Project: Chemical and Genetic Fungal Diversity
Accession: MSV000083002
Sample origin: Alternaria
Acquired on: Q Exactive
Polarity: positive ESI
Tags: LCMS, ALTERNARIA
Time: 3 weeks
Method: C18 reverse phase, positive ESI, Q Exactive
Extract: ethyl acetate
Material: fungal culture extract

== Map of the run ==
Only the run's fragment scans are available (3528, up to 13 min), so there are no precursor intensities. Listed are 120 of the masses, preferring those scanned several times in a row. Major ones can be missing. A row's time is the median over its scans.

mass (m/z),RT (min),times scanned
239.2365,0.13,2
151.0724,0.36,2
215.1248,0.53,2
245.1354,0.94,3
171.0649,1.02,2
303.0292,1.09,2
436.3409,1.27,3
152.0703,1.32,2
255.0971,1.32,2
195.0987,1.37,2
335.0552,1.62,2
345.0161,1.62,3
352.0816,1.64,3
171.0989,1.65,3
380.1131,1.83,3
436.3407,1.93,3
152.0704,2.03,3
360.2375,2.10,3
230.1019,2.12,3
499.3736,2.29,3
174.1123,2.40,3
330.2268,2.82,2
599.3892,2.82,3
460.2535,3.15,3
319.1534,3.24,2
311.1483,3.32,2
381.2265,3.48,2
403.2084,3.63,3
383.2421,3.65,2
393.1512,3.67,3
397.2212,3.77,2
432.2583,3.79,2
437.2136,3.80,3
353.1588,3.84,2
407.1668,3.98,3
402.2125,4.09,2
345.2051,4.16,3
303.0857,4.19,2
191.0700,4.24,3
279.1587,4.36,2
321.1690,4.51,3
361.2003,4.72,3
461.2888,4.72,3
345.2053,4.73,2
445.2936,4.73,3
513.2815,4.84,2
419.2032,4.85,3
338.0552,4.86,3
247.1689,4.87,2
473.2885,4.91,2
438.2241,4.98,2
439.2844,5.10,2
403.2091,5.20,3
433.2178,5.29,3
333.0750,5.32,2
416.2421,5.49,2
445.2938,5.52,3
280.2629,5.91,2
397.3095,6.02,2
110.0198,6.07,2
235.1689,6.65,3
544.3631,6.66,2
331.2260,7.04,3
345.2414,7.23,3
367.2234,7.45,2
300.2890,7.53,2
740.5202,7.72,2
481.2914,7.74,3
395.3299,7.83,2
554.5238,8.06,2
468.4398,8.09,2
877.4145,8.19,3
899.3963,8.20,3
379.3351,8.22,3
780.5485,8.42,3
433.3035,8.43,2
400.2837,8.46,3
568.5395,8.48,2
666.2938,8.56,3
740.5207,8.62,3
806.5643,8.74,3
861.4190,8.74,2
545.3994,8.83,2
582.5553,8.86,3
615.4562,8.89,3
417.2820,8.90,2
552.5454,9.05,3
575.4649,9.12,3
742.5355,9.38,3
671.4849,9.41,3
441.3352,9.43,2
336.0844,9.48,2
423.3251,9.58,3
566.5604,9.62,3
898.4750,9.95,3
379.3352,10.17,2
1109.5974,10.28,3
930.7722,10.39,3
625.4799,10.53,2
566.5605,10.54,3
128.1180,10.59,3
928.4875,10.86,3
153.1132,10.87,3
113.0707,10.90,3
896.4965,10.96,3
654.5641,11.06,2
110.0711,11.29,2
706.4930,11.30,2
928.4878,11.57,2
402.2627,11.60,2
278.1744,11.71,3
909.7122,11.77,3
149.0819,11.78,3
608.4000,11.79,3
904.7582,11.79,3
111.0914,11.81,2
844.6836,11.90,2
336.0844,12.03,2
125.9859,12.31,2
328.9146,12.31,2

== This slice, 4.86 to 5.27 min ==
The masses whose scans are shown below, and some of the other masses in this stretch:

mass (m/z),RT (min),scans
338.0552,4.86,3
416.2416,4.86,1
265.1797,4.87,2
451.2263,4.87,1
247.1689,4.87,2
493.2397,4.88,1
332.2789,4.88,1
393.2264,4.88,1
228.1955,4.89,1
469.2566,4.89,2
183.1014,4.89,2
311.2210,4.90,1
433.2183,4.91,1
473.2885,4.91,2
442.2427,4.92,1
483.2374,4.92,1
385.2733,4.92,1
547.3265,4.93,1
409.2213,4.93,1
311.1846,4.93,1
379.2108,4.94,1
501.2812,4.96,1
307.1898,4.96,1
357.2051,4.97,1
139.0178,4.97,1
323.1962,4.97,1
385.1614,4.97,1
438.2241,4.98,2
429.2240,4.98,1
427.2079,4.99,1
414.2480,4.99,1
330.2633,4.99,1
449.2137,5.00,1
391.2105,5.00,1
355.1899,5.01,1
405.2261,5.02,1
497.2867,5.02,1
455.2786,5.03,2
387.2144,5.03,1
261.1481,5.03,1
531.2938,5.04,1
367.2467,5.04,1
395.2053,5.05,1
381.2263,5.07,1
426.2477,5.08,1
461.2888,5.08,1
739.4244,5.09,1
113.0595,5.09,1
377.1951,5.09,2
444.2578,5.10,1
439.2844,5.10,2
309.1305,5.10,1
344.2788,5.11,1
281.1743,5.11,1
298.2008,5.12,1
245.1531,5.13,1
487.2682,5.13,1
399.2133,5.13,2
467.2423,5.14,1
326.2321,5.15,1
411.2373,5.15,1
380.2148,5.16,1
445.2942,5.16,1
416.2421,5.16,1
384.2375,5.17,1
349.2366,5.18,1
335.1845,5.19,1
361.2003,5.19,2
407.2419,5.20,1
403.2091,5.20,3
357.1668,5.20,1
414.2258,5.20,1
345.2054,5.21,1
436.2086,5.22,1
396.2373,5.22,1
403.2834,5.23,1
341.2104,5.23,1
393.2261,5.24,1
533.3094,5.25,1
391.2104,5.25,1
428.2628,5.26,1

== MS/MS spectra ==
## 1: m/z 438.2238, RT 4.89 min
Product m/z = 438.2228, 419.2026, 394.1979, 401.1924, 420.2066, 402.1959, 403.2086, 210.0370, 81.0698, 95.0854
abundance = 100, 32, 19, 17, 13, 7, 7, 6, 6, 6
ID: Ion C24H33NNaO5+, likely [M+Na]+ of C24H33NO5; structure open.

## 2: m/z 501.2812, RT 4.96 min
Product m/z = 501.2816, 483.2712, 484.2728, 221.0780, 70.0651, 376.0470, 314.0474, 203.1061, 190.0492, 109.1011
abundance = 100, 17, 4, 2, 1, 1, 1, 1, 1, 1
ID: Neutral losses: H2O to 483.2712. Ion C27H42NaO7+, likely [M+Na]+ of C27H42O7; structure open. A better scan would help confirm this.

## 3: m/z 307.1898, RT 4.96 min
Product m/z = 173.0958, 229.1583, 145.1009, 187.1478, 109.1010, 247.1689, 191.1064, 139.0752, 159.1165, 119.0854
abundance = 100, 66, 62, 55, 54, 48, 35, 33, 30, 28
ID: Ion formula C18H27O4+; adduct and structure open.

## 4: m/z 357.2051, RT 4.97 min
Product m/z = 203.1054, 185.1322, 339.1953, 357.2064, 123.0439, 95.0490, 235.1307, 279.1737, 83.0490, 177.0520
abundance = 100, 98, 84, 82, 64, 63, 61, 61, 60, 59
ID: Ion formula C22H29O4+; adduct and structure open.

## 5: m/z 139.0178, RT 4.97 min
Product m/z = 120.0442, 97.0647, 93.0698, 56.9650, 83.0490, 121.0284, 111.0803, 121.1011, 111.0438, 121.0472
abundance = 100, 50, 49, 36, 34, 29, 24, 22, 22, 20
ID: Reads as calcium adduct ion (CaC4H7N2O+). A better scan would help confirm this.

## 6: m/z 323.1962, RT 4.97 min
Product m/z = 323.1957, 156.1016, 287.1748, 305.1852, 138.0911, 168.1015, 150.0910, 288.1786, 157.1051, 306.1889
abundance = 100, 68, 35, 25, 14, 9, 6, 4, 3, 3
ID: Tentative composition C17H27N2O4+.

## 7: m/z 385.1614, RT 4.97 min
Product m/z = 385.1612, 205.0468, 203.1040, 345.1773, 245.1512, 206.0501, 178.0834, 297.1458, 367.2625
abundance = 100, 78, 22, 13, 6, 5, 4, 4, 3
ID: Ion C20H26NaO6+, likely [M+Na]+ of C20H26O6; structure open.

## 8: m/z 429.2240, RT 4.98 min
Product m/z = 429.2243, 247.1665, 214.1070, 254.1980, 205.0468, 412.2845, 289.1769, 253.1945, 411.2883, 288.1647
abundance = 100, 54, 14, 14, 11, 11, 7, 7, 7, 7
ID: Ion C23H34NaO6+, likely [M+Na]+ of C23H34O6; structure open.

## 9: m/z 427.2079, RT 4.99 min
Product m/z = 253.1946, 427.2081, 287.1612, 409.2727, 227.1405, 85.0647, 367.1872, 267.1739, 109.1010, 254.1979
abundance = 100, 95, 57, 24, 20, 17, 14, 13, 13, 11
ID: Ion C23H32NaO6+, likely [M+Na]+ of C23H32O6; structure open.

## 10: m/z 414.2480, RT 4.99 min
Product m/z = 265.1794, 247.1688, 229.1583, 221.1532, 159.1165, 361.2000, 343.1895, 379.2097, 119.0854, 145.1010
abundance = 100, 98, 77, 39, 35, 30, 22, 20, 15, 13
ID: Ion C21H36NO7+, likely [M+NH4]+ of C21H32O7; structure open.

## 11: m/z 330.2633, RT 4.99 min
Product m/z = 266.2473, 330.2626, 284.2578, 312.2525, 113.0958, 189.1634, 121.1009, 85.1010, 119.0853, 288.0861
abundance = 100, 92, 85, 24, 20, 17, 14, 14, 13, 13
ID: Ion C18H36NO4+, likely [M+H]+ of C18H35NO4; structure open.
Ranked candidates for C18H35NO4 [M+H]+: 2-aminooctadecanedioic acid, NC(CCCCCCCCCCCCCCCC(=O)O)C(=O)O, p=0.19; not listed, p=0.81

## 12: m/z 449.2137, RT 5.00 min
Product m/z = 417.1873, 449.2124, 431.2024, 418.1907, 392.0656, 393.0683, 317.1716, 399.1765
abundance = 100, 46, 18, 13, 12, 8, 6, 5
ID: Ion C22H34NaO8+, likely [M+Na]+ of C22H34O8; structure open.

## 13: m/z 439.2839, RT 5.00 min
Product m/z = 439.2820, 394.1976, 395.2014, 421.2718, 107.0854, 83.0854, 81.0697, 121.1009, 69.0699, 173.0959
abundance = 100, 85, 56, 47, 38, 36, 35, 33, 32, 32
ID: Ion formula C28H39O4+; adduct and structure open. A better scan would help confirm this.

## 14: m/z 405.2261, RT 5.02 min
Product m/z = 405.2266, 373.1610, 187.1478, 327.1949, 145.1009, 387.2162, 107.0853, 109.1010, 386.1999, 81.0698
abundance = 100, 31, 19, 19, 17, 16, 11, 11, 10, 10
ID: Appears at about the same time as scan 9, and together they fit one molecule, C23H32O6, as [M+Na]+ there and [M+H]+ here. That would make the ion C23H33O6+.

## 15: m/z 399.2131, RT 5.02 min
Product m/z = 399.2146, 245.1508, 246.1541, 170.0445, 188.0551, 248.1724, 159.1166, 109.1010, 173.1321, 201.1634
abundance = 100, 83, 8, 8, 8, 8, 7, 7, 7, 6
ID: Ion C22H32NaO5+, likely [M+Na]+ of C22H32O5; structure open.

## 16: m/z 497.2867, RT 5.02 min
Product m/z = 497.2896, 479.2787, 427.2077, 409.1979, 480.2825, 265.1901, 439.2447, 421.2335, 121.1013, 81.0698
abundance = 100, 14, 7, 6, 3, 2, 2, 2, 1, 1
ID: Small ions: 81.0698 C6H9+.

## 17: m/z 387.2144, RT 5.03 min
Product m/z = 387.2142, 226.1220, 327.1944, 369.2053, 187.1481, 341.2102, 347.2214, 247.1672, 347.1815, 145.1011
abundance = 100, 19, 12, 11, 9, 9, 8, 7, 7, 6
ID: Neutral losses: CH2O2 to 341.2102, C2H4O2 to 327.1944. Tentative composition C21H32NaO5+. This ion alone may not settle the call.

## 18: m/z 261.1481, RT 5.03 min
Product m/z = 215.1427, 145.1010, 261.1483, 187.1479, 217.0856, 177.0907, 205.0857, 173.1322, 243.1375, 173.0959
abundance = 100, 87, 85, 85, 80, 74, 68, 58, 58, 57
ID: Ion formula C16H21O3+; adduct and structure open.

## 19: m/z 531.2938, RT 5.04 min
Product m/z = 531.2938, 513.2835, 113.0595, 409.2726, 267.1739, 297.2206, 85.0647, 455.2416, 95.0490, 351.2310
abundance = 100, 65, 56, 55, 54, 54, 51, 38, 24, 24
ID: Ion formula C30H43O8+; adduct and structure open.

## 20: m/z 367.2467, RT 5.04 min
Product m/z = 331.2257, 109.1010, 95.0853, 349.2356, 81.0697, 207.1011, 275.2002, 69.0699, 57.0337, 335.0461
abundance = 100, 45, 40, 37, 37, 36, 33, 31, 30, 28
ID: Ion formula C21H35O5+; adduct and structure open.

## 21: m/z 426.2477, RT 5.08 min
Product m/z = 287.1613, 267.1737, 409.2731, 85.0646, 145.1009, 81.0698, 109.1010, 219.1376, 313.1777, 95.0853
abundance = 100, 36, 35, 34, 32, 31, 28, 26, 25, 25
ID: Tentative composition C22H36NO7+. This ion alone may not settle the call.

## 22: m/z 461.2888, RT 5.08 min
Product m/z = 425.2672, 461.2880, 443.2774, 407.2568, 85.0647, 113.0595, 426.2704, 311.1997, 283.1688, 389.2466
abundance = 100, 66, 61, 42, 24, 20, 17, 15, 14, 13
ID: Ion formula C27H41O6+; adduct and structure open.

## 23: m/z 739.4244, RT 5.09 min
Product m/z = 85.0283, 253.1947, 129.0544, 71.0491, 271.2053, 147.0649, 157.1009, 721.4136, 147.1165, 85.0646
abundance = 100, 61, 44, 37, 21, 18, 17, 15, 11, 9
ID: Neutral losses: H2O to 721.4136. Tentatively CC1OC(OC2C(OC3CCC4(C)C(=CCC5C4CCC4(C)C5CC5OC6(CCC(CO)CO6)C(C)C54)C3)OC(CO)C(O)C2O)C(O)C(O)C1O or a related isomer (C39H62O13, [M+H]+).

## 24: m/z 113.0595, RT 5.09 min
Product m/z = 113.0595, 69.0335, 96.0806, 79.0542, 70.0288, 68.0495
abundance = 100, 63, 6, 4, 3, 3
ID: [M+H-H2O]+ of C6H10O3; best candidate, uncertain: (Hydroxyethyl)methacrylate, C=C(C)C(=O)OCCO.
Ranked candidates for C6H10O3 [M+H-H2O]+: (Hydroxyethyl)methacrylate, C=C(C)C(=O)OCCO, p=0.67; not listed, p=0.33

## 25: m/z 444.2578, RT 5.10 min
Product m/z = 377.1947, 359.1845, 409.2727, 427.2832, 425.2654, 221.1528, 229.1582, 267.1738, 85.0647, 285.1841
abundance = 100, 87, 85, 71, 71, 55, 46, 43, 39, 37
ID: Ion C22H38NO8+, likely [M+NH4]+ of C22H34O8; structure open.

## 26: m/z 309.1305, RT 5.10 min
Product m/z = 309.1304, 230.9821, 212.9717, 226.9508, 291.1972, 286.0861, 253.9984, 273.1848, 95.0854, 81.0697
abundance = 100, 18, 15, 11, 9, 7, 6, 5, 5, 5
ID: Tentative composition C14H22NaO6+. A better scan would help confirm this.

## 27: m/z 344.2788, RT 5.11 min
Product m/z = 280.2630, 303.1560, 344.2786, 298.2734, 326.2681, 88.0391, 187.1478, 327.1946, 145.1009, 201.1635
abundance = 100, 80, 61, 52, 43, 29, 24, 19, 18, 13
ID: Ion formula C19H38NO4+; adduct and structure open.

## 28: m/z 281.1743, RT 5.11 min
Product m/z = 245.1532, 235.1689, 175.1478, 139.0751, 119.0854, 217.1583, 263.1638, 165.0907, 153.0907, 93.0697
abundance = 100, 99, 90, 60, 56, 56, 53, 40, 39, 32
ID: Ion formula C16H25O4+; adduct and structure open.

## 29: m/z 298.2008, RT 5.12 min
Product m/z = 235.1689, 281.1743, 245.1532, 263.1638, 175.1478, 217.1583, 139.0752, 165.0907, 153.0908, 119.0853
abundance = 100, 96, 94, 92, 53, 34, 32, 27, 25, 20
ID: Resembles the [M+NH4]+ spectrum of Ambrosic acid (C=C(C(=O)O)C1CC2(C)C(=O)CCC23OC1CC3C, m/z 282.1700); the precursor differs by +CH4. Formula C16H24O4, [M+NH4]+. The formula is firmer than the structure.

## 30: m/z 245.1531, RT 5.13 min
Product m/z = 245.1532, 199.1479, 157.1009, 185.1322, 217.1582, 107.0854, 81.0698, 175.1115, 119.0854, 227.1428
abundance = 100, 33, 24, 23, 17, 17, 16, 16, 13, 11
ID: Elutes with scan 29, and the two masses fit one molecule, C16H24O4, as [M+NH4]+ there and [M+H-2H2O]+ here. The ion is then C16H21O2+.

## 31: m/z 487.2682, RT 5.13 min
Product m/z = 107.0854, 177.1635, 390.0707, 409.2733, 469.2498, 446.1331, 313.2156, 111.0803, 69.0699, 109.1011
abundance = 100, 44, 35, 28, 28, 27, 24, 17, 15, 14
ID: Tentative composition C28H39O7+.

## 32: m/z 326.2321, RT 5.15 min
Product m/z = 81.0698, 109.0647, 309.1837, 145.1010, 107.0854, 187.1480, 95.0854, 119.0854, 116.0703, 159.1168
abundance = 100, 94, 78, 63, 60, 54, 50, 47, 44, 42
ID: Tentative composition C18H32NO4+.

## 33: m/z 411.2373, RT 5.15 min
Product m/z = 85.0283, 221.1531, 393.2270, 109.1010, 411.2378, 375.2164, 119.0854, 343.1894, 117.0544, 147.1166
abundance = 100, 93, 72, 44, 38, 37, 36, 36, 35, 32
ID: Ion formula C22H35O7+; adduct and structure open.

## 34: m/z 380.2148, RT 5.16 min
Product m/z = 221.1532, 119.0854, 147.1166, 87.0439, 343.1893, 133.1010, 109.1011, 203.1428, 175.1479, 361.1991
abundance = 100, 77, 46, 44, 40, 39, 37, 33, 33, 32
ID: Ion formula C21H31O6+; adduct and structure open. What was isolated is the M+1 isotope of that ion.

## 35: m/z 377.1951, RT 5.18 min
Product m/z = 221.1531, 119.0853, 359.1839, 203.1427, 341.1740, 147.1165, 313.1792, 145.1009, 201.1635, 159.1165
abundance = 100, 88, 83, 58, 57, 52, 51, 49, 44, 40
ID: Ion formula C21H29O6+; adduct and structure open.

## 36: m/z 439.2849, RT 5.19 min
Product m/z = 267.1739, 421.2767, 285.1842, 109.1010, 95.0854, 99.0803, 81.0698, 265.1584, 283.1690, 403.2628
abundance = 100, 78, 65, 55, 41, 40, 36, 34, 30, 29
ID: Small ions: 109.1010 C8H13+, 99.0803 C6H11O+, 95.0854 C7H11+, 81.0698 C6H9+.

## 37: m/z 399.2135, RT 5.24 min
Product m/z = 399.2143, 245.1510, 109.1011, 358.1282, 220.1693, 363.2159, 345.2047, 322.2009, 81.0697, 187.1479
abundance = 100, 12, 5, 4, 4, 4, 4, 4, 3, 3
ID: Ion C22H32NaO5+, likely [M+Na]+ of C22H32O5; structure open.

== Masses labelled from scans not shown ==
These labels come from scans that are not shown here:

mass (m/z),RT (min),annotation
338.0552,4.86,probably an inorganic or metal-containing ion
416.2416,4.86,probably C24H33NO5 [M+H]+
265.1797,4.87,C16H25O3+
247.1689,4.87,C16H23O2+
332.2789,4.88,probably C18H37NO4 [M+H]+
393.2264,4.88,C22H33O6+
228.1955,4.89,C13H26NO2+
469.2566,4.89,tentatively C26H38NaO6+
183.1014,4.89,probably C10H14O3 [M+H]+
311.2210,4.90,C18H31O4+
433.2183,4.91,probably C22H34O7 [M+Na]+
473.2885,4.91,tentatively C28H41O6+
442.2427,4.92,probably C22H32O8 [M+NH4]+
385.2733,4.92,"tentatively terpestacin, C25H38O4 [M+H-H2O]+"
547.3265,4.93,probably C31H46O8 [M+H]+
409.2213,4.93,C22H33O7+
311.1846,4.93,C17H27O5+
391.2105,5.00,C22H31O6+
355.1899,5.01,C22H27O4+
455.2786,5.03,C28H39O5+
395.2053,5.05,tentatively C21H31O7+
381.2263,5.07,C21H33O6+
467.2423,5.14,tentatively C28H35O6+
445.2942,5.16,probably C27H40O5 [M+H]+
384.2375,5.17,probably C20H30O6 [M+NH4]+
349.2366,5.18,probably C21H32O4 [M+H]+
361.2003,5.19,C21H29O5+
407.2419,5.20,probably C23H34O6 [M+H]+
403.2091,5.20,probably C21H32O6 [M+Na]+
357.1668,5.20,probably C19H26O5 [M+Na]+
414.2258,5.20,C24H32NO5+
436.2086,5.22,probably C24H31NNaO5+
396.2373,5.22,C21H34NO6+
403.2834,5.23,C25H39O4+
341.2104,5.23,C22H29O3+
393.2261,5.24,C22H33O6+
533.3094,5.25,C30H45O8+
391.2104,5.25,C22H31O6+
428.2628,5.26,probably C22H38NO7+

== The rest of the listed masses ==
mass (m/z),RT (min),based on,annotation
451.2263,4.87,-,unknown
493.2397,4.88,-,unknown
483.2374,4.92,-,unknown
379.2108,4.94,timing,probably [M+H-H2O]+ of the molecule that gives 414.2480 (C21H32O7)
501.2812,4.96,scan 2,probably C27H42O7 [M+Na]+
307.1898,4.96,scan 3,C18H27O4+
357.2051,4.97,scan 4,C22H29O4+
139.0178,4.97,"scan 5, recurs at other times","probably a calcium adduct ion (perhaps background, or a peak's tail)"
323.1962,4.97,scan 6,tentatively C17H27N2O4+
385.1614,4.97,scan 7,probably C20H26O6 [M+Na]+
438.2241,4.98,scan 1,probably C24H33NO5 [M+Na]+
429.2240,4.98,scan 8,probably C23H34O6 [M+Na]+
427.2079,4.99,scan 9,probably C23H32O6 [M+Na]+
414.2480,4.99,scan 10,probably C21H32O7 [M+NH4]+
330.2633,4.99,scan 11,probably C18H35NO4 [M+H]+
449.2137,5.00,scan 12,probably C22H34O8 [M+Na]+
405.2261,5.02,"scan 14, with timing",probably [M+H]+ of the molecule that gives 427.2079 (C23H32O6)
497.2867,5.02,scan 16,unknown
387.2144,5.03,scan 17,tentatively C21H32NaO5+
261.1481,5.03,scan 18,C16H21O3+
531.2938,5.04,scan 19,C30H43O8+
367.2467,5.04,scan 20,C21H35O5+
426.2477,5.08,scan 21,tentatively C22H36NO7+
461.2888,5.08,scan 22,C27H41O6+
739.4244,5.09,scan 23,"tentatively CC1OC(OC2C(OC3CCC4(C)C(=CCC5C4CCC4(C)C5CC5OC6(CCC(CO)CO6)C(C)C54)C3)OC(CO)C(O)C2O)C(O)C(O)C1O or an isomer, C39H62O13 [M+H]+"
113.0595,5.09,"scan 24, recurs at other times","tentatively (Hydroxyethyl)methacrylate, C6H10O3 [M+H-H2O]+, usually a lab contaminant (perhaps background, or a peak's tail)"
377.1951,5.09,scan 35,C21H29O6+
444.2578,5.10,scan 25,probably C22H34O8 [M+NH4]+
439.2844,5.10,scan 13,probably C28H39O4+
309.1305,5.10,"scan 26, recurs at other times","tentatively C14H22NaO6+ (perhaps background, or a peak's tail)"
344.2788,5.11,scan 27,C19H38NO4+
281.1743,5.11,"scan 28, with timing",probably [M+H]+ of the molecule that gives 298.2008 (C16H24O4)
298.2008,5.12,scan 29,probably C16H24O4 [M+NH4]+
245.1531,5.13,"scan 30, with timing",probably [M+H-2H2O]+ of the molecule that gives 298.2008 (C16H24O4)
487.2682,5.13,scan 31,tentatively C28H39O7+
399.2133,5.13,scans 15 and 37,probably C22H32O5 [M+Na]+
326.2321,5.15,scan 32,tentatively C18H32NO4+
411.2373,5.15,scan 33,C22H35O7+
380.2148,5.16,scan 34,perhaps an isotope peak of C21H31O6+
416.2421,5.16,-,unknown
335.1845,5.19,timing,probably [M+H]+ of the molecule that gives 357.1668 (C19H26O5)
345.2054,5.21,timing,probably [M+H-2H2O]+ of the molecule that gives 403.2091 (C21H32O6)

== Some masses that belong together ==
- At 4.99 min, 2 masses probably come from one molecule, C23H32O6: 427.2079 [M+Na]+ and 405.2261 [M+H]+.
- At 4.99 min, 2 masses probably come from one molecule, C21H32O7: 414.2480 [M+NH4]+ and 379.2108 [M+H-H2O]+.
- At 5.12 min, 3 masses probably come from one molecule, C16H24O4: 298.2008 [M+NH4]+, 281.1743 [M+H]+ and 245.1531 [M+H-2H2O]+.
- At 5.20 min, 2 masses probably come from one molecule, C21H32O6: 403.2091 [M+Na]+ and 345.2054 [M+H-2H2O]+.
- At 5.20 min, 2 masses probably come from one molecule, C19H26O5: 357.1668 [M+Na]+ and 335.1845 [M+H]+.